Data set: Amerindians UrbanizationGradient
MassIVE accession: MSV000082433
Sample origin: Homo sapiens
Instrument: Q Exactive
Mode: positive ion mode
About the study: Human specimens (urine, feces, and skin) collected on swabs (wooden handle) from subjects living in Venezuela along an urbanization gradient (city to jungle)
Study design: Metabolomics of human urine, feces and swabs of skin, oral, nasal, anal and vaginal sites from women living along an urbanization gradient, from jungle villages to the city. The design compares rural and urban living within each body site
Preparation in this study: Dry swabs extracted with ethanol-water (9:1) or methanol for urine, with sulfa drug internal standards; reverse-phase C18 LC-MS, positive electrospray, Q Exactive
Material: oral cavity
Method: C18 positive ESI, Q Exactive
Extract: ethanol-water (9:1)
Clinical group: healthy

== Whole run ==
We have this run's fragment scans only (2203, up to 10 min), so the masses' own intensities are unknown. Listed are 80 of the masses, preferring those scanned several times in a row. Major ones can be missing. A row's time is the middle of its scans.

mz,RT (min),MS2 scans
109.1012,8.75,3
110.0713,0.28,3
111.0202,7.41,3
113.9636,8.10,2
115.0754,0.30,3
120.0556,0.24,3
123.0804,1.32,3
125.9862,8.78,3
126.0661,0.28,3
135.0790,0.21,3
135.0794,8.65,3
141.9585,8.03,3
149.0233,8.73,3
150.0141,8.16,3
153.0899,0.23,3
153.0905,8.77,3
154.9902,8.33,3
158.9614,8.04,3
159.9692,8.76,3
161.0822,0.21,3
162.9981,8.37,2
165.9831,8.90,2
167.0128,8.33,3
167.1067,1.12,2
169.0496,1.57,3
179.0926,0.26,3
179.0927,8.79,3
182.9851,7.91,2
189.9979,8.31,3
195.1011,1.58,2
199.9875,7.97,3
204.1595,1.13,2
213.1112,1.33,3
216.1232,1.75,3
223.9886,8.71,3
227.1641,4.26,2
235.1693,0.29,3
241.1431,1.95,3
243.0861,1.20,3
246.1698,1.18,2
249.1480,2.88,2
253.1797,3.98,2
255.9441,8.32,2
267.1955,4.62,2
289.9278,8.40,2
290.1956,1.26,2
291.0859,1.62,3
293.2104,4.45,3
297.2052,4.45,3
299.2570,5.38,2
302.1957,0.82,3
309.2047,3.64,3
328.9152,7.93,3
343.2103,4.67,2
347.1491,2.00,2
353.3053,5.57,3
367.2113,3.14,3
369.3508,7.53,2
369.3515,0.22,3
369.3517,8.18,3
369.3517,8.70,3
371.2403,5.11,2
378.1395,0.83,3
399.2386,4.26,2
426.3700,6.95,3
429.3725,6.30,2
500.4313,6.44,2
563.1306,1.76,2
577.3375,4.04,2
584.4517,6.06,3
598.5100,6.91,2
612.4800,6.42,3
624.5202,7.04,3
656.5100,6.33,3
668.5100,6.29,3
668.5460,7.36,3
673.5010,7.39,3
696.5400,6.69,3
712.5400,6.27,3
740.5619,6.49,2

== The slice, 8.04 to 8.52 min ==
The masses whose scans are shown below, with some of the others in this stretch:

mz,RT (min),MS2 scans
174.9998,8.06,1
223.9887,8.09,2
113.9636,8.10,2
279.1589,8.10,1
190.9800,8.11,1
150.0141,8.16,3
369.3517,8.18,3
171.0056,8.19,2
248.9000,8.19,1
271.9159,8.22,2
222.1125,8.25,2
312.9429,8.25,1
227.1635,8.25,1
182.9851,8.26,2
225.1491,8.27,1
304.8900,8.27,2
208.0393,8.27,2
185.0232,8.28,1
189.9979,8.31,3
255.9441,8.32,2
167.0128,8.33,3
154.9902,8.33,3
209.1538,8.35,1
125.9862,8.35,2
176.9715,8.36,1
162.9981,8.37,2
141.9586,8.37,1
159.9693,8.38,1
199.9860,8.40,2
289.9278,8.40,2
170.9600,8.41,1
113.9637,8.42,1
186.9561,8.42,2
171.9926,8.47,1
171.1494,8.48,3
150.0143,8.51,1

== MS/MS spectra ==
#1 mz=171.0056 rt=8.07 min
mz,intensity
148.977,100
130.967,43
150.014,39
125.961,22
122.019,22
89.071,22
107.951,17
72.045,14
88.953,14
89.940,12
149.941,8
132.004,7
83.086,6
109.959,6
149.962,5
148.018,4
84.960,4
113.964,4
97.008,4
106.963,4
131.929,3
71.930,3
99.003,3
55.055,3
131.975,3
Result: Reads as inorganic or metal-containing ion.

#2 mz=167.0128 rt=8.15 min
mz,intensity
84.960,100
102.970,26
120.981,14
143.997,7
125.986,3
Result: Reads as inorganic or metal-containing ion.

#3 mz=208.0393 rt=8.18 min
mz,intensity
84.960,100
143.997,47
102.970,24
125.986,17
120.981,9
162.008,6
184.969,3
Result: Probably not a sample metabolite as such: calcium adduct ion, CaC7H10N3O2+.

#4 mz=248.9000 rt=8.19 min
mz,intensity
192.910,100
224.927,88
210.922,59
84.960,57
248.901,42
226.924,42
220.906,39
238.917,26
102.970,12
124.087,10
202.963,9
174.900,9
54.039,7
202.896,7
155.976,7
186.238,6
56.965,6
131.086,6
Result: Reads as inorganic or metal-containing ion.

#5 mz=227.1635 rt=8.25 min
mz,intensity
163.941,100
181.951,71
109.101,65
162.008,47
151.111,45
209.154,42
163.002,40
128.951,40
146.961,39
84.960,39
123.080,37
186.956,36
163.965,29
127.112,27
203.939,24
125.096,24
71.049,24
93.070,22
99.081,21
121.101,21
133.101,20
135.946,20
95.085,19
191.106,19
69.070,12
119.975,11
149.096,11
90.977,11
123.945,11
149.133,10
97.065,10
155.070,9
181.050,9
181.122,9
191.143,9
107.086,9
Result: Mass differences fit H2O to 209.154. Assigned ions: 209.154 C13H21O2+, 151.111 C10H15O+, 109.101 C8H13+. Tentative composition C13H23O3+. Some main peaks are unassigned, so the spectrum may be mixed.

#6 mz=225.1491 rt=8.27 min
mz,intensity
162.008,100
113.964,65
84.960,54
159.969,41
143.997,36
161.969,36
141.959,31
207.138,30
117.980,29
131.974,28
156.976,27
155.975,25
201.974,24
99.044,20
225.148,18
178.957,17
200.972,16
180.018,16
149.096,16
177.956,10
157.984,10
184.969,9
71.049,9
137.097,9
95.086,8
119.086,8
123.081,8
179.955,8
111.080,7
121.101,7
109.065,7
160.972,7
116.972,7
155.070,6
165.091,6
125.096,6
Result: Mass differences fit H2O to 207.138. Tentative composition C13H21O3+. A better scan would help confirm this. Some main peaks are unassigned, so the spectrum may be mixed.

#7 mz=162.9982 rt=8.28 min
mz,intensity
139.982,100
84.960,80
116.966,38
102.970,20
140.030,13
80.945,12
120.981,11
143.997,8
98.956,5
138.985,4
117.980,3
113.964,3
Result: Reads as inorganic or metal-containing ion. A better scan would help confirm this.

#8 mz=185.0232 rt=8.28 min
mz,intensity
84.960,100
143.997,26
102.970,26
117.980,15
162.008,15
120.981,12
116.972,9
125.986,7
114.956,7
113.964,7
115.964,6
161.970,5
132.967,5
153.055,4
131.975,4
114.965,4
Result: Reads as inorganic or metal-containing ion.

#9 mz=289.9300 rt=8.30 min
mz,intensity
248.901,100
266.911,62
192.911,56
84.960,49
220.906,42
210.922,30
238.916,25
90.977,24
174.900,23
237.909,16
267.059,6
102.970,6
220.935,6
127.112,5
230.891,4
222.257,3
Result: Reads as inorganic or metal-containing ion.

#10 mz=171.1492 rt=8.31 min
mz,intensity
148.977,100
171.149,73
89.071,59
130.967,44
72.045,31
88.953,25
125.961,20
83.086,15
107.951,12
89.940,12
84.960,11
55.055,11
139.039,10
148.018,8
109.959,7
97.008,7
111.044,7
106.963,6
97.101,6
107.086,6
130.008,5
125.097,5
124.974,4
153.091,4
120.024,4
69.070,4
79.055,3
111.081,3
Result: Fragments: 107.086 C8H11+, 97.101 C7H13+, 89.071 C3H9N2O+, 83.086 C6H11+, 72.045 C3H6NO+, 55.055 C4H7+. Tentative composition C9H19N2O+. Some main peaks are unassigned, so the spectrum may be mixed.

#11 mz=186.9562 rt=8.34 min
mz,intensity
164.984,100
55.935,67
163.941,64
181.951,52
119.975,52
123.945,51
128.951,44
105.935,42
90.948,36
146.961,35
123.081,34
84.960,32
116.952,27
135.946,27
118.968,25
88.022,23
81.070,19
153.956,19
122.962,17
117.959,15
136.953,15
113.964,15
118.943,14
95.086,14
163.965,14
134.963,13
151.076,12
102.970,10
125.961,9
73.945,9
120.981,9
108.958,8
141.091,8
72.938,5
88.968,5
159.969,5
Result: Reads as inorganic or metal-containing ion.

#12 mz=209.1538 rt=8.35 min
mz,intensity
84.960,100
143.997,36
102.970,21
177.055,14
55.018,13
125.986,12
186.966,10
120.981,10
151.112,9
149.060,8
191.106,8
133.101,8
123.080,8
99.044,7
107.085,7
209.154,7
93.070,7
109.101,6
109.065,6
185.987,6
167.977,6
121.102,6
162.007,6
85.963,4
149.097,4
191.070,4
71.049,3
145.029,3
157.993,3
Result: Composition C13H21O2+; not identified further. A better scan would help confirm this. Some main peaks are unassigned, so the spectrum may be mixed.

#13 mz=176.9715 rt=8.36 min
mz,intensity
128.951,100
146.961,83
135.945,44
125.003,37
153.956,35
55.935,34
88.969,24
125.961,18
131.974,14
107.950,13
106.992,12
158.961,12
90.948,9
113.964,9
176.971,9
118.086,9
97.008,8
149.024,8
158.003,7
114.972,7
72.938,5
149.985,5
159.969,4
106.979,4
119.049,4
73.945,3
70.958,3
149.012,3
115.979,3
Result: Reads as inorganic or metal-containing ion.

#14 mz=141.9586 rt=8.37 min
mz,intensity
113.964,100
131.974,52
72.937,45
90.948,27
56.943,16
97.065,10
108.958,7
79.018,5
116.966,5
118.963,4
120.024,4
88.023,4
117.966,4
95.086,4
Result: Reads as inorganic or metal-containing ion.

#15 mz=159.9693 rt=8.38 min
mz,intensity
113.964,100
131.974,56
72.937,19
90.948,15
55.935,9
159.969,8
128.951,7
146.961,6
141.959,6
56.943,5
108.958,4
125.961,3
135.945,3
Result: Reads as inorganic or metal-containing ion.

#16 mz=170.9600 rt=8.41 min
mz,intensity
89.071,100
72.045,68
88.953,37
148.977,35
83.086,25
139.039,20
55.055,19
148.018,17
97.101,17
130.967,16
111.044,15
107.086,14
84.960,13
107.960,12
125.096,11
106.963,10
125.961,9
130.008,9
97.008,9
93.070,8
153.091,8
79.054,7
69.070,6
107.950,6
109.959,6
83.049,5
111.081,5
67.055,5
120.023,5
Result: Reads as inorganic or metal-containing ion. A better scan would help confirm this.

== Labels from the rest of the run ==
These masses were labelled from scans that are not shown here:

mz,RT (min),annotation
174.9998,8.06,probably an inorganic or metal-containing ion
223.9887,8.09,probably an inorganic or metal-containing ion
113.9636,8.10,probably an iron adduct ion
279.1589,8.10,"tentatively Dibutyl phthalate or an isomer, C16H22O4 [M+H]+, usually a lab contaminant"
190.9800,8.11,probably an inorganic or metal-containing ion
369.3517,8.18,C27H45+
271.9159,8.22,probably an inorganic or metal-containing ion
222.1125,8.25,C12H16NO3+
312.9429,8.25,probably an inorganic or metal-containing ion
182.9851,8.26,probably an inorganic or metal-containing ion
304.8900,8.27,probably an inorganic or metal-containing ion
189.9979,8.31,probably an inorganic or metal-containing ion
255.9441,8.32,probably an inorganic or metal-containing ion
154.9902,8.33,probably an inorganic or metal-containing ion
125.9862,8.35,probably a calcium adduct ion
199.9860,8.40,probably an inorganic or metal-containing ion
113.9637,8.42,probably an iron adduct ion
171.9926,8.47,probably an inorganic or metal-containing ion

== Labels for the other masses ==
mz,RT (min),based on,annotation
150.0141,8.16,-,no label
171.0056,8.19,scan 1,probably an inorganic or metal-containing ion
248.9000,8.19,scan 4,probably an inorganic or metal-containing ion
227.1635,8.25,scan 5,tentatively C13H23O3+ (the spectrum may be mixed)
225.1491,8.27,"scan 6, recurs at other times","tentatively C13H21O3+ (the spectrum may be mixed) (perhaps background, or a peak's tail)"
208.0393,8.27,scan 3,probably a calcium adduct ion
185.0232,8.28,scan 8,probably an inorganic or metal-containing ion
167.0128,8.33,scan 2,probably an inorganic or metal-containing ion
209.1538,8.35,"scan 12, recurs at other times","probably C13H21O2+ (the spectrum may be mixed) (perhaps background, or a peak's tail)"
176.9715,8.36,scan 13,probably an inorganic or metal-containing ion
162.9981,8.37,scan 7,probably an inorganic or metal-containing ion
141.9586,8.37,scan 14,probably an inorganic or metal-containing ion
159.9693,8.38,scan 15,probably an inorganic or metal-containing ion
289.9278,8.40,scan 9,probably an inorganic or metal-containing ion
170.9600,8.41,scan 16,probably an inorganic or metal-containing ion
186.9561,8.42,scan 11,probably an inorganic or metal-containing ion
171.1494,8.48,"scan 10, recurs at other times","tentatively C9H19N2O+ (the spectrum may be mixed) (perhaps background, or a peak's tail)"
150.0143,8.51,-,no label